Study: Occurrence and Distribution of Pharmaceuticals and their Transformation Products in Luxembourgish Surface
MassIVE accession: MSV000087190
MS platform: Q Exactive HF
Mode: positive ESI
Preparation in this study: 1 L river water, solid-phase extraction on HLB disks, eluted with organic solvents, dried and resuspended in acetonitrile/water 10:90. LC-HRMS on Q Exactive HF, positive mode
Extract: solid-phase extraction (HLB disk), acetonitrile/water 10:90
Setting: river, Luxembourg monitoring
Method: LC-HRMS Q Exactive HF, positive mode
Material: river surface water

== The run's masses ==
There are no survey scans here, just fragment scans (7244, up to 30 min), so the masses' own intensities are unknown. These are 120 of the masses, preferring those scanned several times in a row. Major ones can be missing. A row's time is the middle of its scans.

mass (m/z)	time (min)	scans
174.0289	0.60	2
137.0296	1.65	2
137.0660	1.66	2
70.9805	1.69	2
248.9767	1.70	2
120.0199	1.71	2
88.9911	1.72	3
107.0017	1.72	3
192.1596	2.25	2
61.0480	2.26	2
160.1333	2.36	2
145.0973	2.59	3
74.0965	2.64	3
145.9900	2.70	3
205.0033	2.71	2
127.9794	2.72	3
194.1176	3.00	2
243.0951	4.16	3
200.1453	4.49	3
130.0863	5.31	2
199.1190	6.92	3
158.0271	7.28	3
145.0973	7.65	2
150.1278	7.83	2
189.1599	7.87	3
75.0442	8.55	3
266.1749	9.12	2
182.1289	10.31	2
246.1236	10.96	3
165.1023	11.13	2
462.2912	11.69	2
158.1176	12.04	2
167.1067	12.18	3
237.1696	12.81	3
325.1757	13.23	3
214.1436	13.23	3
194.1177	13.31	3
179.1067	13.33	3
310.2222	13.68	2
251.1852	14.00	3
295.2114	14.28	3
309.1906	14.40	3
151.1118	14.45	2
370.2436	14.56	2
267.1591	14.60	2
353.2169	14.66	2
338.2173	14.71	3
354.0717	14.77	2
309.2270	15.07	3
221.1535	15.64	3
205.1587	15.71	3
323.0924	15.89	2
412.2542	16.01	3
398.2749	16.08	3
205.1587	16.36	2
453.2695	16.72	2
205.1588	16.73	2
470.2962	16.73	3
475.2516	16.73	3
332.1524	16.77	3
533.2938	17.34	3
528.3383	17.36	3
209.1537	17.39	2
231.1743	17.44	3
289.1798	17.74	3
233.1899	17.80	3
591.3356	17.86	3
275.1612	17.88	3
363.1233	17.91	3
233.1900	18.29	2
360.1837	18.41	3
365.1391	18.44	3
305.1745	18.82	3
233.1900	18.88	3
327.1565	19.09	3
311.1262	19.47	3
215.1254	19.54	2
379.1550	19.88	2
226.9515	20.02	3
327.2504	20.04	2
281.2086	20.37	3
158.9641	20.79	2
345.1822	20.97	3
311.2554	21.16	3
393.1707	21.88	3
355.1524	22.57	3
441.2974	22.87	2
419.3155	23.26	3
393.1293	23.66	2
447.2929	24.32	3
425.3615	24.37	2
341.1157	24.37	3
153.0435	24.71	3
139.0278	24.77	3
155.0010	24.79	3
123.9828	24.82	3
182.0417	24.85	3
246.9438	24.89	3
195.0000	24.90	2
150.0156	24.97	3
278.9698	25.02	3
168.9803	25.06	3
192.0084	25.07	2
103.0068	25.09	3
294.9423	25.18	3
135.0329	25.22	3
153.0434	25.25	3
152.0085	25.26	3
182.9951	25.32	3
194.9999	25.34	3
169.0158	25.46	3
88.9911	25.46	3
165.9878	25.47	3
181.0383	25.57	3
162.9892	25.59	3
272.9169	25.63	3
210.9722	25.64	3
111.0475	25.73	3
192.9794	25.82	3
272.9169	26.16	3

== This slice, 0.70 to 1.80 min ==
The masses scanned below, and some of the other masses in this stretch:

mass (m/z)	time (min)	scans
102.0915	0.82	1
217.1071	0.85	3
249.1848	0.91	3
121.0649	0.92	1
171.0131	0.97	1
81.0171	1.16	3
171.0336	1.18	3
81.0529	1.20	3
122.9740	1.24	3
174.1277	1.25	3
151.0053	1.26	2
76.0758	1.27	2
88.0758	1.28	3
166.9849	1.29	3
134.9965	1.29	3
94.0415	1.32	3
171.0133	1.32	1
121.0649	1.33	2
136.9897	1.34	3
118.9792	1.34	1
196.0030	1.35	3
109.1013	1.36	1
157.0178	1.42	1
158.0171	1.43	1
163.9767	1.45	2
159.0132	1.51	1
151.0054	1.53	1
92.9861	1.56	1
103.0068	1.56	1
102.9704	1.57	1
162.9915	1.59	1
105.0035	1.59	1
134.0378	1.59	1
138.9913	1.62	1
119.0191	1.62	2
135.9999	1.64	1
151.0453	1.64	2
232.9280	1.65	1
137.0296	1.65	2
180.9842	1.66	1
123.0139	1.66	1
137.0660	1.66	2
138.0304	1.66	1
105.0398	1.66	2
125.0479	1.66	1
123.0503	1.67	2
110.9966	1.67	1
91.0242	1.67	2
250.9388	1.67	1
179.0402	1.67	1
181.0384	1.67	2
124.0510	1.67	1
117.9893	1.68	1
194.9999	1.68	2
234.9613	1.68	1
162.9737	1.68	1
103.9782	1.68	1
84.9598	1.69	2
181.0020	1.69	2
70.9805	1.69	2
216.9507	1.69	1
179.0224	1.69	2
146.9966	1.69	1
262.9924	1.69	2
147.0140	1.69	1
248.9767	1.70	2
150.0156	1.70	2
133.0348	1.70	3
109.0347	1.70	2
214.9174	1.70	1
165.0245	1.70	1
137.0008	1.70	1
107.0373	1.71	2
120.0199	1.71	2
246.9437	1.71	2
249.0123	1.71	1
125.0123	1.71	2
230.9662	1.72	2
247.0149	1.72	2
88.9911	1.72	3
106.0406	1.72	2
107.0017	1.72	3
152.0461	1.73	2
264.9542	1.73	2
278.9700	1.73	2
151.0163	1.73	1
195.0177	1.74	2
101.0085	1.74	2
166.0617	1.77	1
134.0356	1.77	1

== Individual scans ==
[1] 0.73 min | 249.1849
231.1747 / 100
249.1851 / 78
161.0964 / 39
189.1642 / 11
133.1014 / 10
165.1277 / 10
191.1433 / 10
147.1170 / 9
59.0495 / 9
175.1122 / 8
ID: Ion C16H25O2+, likely [M+H]+ of C16H24O2; structure open. Confidence 0.80.
Peak assignments:
  249.1851: C16H25O2+ precursor
  231.1747: C16H23O+ (H2O lost)
  191.1433: C13H19O+ (C3H6O lost)
  189.1642: C14H21+ (C2H4O2 lost)
  175.1122: C12H15O+ (C4H10O lost)
  165.1277: C11H17O+ (C5H8O lost)
  161.0964: C11H13O+ (C5H12O lost)
  147.1170: C11H15+
  133.1014: C10H13+
  59.0495: C3H7O+

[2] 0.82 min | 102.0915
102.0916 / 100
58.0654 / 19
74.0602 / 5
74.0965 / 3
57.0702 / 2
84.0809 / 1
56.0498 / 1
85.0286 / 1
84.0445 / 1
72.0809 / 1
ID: Ion formula C5H12NO+; adduct and structure open. Confidence 1.00.
Peak assignments:
  102.0916: C5H12NO+ precursor
  84.0809: C5H10N+ (H2O lost)
  74.0965: C4H12N+ (CO lost)
  74.0602: C3H8NO+ (C2H4 lost)
  72.0809: C4H10N+ (CH2O lost)
  58.0654: C3H8N+ (C2H4O lost)
  57.0702: C4H9+ (CH3NO lost)
  56.0498: C3H6N+ (C2H6O lost)

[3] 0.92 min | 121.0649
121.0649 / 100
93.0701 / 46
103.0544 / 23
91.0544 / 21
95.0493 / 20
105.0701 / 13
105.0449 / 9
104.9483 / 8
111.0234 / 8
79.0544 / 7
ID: Ion formula C8H9O+; adduct and structure open. Confidence 1.00.
Peak assignments:
  121.0649: C8H9O+ precursor
  103.0544: C8H7+ (H2O lost)
  95.0493: C6H7O+ (C2H2 lost)
  93.0701: C7H9+ (CO lost)
  91.0544: C7H7+ (CH2O lost)
  79.0544: C6H7+ (C2H2O lost)

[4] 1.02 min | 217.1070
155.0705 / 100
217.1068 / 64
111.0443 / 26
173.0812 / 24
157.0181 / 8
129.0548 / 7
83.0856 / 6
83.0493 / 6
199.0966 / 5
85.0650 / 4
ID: Ion formula C10H17O5+; adduct and structure open. Confidence 0.95.
Peak assignments:
  217.1068: C10H17O5+ precursor
  199.0966: C10H15O4+ (H2O lost)
  173.0812: C8H13O4+ (C2H4O lost)
  155.0705: C8H11O3+ (C2H6O2 lost)
  129.0548: C6H9O3+ (C4H8O2 lost)
  111.0443: C6H7O2+
  83.0856: C6H11+
  83.0493: C5H7O+

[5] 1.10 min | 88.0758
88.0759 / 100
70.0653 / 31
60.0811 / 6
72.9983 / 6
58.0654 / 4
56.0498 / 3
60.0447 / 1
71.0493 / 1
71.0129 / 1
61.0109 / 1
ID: Ion C4H10NO+, likely [M+H]+ of C4H9NO; structure open. Confidence 0.92.
Candidates for C4H9NO [M+H]+, with the chance of each:
  3-iminobutan-2-ol, CC(=N)C(C)O, p=6%
  4-iminobutan-2-ol, CC(O)CC=N, p=6%
  4-iminobutan-1-ol, N=CCCCO, p=5%
  not listed, p=83%
Peak assignments:
  88.0759: C4H10NO+ precursor
  71.0493: C4H7O+ (NH3 lost)
  70.0653: C4H8N+ (H2O lost)
  60.0811: C3H10N+ (CO lost)
  60.0447: C2H6NO+ (C2H4 lost)
  58.0654: C3H8N+ (CH2O lost)
  56.0498: C3H6N+ (CH4O lost)

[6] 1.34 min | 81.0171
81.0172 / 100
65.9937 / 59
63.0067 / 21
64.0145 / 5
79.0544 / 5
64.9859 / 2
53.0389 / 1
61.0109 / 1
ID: Losses from the precursor: H2O to 63.0067. No formula scored well. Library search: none.

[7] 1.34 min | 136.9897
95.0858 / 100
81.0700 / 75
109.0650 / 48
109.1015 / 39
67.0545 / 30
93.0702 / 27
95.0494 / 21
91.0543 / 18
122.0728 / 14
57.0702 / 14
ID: Reads as iron adduct ion (FeC2H9O3+). A better scan would help confirm this. Confidence 0.95.

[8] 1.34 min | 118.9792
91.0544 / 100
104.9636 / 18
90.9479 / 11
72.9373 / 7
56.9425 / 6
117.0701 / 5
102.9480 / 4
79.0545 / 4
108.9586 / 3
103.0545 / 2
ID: Losses from the precursor: C2H4 to 90.9479. No formula scored well. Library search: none.

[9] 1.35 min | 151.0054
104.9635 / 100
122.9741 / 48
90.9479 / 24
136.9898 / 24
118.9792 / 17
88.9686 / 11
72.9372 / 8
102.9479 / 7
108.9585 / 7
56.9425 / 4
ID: Likely inorganic or metal-containing ion. Confidence 0.80.

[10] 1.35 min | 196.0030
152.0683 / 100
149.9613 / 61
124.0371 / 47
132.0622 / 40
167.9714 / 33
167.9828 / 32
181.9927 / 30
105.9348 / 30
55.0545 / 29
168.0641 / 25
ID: Reads as iron adduct ion (FeC4H12O5+). A better scan would help confirm this. Confidence 0.95.

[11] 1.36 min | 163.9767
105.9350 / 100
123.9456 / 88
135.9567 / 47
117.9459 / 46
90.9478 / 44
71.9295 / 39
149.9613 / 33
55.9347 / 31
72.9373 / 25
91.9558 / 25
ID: Likely inorganic or metal-containing ion. Confidence 0.80.

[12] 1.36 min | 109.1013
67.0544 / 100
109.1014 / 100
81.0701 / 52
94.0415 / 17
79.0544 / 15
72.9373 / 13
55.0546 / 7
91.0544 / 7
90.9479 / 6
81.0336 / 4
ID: Ion formula C8H13+; adduct and structure open. Confidence 1.00.
Peak assignments:
  109.1014: C8H13+ precursor
  81.0701: C6H9+ (C2H4 lost)
  79.0544: C6H7+ (C2H6 lost)
  67.0544: C5H7+ (C3H6 lost)
  55.0546: C4H7+ (C4H6 lost)

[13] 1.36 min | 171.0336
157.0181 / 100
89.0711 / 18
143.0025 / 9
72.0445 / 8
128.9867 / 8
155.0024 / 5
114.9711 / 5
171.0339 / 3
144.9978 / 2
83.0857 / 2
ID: Reads as calcium adduct ion (CaC7H10NNa+). Confidence 0.72.

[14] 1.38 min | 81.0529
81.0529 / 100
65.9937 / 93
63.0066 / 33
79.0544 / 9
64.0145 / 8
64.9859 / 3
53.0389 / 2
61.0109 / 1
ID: Ion formula probably C5H6N+. What was isolated is the M+1 isotope of that ion.

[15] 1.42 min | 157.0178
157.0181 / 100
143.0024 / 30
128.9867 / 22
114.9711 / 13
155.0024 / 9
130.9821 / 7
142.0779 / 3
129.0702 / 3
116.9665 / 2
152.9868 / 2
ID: Losses from the precursor: C2H4 to 128.9867, C3H6 to 114.9711. No formula scored well. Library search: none.

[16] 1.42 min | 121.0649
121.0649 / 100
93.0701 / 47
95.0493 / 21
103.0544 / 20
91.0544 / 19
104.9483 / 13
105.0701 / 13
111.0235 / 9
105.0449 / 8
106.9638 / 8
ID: Ion formula C8H9O+; adduct and structure open. Confidence 1.00.
Peak assignments:
  121.0649: C8H9O+ precursor
  103.0544: C8H7+ (H2O lost)
  95.0493: C6H7O+ (C2H2 lost)
  93.0701: C7H9+ (CO lost)
  91.0544: C7H7+ (CH2O lost)

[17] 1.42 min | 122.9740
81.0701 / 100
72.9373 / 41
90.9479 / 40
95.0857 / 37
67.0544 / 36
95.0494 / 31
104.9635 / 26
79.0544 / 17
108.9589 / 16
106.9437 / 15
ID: Losses from the precursor: H2O to 104.9635, CH4O to 90.9479. No formula scored well. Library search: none.

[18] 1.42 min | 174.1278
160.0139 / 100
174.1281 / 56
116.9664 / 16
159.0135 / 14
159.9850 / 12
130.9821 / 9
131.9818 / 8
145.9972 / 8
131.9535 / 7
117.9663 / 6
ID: Ion formula probably C12H16N+. This ion alone may not settle the call. Much of the strong signal is not assigned to this ion.

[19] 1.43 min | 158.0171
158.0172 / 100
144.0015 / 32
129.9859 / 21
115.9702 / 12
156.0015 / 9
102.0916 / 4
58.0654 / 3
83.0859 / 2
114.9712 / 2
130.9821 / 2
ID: Likely metal adduct ion. Confidence 0.65.

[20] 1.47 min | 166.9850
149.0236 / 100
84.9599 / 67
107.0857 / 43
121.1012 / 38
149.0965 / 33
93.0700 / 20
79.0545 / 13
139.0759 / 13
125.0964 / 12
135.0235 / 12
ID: Likely inorganic or metal-containing ion. A better scan would help confirm this. Confidence 0.78.

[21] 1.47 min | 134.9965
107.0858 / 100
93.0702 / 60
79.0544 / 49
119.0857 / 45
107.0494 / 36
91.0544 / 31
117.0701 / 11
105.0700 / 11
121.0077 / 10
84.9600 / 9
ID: Reads as calcium adduct ion (CaC3H6NONa+). A better scan would help confirm this. Confidence 0.82.

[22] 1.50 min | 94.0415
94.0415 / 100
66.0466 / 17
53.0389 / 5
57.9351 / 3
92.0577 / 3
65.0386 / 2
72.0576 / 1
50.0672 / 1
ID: Losses from the precursor: CO to 66.0466. By mass alone: 65.0386 C5H5+, 53.0389 C4H5+. No formula scored well. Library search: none.

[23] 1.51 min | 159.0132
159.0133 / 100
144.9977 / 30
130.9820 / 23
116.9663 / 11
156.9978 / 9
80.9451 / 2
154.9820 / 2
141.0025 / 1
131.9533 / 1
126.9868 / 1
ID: Likely inorganic or metal-containing ion. A better scan would help confirm this. Confidence 0.78.

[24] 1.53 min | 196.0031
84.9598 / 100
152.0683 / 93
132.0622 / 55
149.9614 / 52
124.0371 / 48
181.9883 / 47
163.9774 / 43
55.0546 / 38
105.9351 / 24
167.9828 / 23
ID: Reads as iron adduct ion (FeC4H12O5+). A better scan would help confirm this. Confidence 0.95.

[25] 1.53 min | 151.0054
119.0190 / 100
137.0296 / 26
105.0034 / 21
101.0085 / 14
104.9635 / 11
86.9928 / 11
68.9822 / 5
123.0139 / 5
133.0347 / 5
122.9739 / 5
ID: Likely inorganic or metal-containing ion. A better scan would help confirm this. Confidence 0.78.

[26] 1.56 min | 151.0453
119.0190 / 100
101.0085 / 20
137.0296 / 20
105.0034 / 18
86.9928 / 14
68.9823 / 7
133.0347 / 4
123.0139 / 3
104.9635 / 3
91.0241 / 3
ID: Losses from the precursor: CH4O to 119.0190, C2H6O to 105.0034. No formula scored well. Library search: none.

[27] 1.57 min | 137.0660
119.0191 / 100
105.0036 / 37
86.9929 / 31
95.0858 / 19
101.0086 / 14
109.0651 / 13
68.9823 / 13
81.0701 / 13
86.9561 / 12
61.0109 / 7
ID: No formula scored well. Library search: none.

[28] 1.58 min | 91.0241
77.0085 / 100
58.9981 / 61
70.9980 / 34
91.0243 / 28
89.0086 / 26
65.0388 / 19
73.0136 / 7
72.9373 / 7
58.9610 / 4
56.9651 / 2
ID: Losses from the precursor: CH4O to 58.9981. No formula scored well. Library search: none.

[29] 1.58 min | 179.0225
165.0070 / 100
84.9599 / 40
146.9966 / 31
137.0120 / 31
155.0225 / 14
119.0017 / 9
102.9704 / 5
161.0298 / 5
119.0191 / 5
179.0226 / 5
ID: Reads as calcium adduct ion (CaC4H11O5+). Confidence 0.91.

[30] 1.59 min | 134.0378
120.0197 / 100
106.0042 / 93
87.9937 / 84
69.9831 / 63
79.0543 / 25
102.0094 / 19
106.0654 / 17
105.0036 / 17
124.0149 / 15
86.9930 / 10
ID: No formula scored well. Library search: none.

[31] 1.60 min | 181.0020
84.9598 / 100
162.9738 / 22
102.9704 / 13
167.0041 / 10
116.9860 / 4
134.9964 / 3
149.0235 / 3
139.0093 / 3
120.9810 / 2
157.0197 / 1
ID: Likely inorganic or metal-containing ion. Confidence 0.80.

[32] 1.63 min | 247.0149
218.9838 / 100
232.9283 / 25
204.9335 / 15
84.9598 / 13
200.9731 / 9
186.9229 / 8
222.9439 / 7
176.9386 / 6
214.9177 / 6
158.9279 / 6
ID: Likely inorganic or metal-containing ion. Confidence 0.80.

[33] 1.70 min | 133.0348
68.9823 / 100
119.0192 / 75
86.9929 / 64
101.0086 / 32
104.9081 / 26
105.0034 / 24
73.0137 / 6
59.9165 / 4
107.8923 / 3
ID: Reads as magnesium adduct ion (MgC3H9O4+). Confidence 0.88.

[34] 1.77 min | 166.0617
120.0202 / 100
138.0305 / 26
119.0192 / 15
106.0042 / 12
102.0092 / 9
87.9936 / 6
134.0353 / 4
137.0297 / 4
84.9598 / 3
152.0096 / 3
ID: Ion C7H8N3O2+, likely [M+H]+ of C7H7N3O2; structure open. Confidence 0.91.
Peak assignments:
  138.0305: C5H4N3O2+ (C2H4 lost)
  134.0353: C6H4N3O+ (CH4O lost)
  106.0042: C4N3O+ (C3H8O lost)

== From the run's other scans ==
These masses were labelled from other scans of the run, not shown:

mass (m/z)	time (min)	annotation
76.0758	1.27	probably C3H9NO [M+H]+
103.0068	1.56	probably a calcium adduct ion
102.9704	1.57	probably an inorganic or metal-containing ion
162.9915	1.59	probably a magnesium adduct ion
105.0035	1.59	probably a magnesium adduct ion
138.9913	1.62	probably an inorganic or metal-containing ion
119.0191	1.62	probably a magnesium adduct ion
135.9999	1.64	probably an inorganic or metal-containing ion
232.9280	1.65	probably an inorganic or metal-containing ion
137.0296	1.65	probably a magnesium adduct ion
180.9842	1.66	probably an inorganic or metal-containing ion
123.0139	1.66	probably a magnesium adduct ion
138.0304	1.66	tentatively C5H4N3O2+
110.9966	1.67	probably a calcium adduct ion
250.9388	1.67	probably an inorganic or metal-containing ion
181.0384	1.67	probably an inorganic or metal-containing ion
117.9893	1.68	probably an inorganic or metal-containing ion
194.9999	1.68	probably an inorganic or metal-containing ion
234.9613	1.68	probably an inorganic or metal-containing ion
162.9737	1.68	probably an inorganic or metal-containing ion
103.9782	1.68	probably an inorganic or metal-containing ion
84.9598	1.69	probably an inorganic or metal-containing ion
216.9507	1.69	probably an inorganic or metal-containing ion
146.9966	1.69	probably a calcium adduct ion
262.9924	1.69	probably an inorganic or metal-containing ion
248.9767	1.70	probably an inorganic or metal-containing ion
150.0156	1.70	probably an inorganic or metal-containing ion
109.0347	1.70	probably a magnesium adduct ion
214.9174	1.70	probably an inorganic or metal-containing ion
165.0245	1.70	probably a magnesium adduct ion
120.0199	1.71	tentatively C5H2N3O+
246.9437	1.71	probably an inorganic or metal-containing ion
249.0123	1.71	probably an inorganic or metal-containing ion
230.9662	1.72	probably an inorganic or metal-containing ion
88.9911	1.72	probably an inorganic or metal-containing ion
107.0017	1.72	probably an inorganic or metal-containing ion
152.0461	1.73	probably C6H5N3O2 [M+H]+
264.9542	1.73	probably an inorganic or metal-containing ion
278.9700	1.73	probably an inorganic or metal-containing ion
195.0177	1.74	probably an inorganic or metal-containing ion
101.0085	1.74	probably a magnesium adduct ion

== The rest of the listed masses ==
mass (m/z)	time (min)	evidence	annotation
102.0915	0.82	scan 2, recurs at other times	C5H12NO+ (perhaps background, or a peak's tail)
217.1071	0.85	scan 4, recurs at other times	C10H17O5+ (perhaps background, or a peak's tail)
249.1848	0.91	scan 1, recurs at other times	probably C16H24O2 [M+H]+ (perhaps background, or a peak's tail)
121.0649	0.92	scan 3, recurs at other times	C8H9O+ (perhaps background, or a peak's tail)
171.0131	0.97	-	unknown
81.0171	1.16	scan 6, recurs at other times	unknown (perhaps background, or a peak's tail)
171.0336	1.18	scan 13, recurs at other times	probably a calcium adduct ion (perhaps background, or a peak's tail)
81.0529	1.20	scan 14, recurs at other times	perhaps an isotope peak of C5H6N+ (perhaps background, or a peak's tail)
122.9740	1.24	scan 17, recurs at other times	unknown (perhaps background, or a peak's tail)
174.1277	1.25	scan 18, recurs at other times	tentatively C12H16N+ (the spectrum may be mixed) (perhaps background, or a peak's tail)
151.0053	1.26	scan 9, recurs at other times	probably an inorganic or metal-containing ion (perhaps background, or a peak's tail)
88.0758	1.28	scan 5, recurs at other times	probably C4H9NO [M+H]+ (perhaps background, or a peak's tail)
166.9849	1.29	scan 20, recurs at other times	probably an inorganic or metal-containing ion (perhaps background, or a peak's tail)
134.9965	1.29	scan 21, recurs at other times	probably a calcium adduct ion (perhaps background, or a peak's tail)
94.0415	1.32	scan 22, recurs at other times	unknown (perhaps background, or a peak's tail)
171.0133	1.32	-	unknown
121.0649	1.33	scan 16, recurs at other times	C8H9O+ (perhaps background, or a peak's tail)
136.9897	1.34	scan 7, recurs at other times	probably an iron adduct ion (perhaps background, or a peak's tail)
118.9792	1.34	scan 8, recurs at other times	unknown (perhaps background, or a peak's tail)
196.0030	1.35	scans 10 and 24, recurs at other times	probably an iron adduct ion (perhaps background, or a peak's tail)
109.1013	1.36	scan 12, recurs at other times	C8H13+ (perhaps background, or a peak's tail)
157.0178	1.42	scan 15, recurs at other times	unknown (perhaps background, or a peak's tail)
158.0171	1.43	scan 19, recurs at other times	probably a metal adduct ion (perhaps background, or a peak's tail)
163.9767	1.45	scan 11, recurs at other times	probably an inorganic or metal-containing ion (perhaps background, or a peak's tail)
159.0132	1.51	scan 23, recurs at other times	probably an inorganic or metal-containing ion (perhaps background, or a peak's tail)
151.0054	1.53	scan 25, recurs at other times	probably an inorganic or metal-containing ion (perhaps background, or a peak's tail)
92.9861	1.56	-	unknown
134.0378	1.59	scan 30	unknown
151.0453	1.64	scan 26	unknown
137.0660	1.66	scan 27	unknown
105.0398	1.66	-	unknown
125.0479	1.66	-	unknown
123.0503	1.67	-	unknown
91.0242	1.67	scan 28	unknown
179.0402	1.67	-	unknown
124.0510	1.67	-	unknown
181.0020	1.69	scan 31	probably an inorganic or metal-containing ion
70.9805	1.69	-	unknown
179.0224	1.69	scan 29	probably a calcium adduct ion
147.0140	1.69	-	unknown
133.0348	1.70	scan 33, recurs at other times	probably a magnesium adduct ion (perhaps background, or a peak's tail)
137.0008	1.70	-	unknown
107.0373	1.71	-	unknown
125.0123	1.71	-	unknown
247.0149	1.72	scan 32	probably an inorganic or metal-containing ion
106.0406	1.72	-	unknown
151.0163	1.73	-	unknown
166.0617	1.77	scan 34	probably C7H7N3O2 [M+H]+
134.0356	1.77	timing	probably [M+H-H2O]+ of the molecule that gives 152.0461 (C6H5N3O2)

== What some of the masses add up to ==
- At 1.73 min, 2 masses probably come from one molecule, C6H5N3O2: 152.0461 [M+H]+ and 134.0356 [M+H-H2O]+.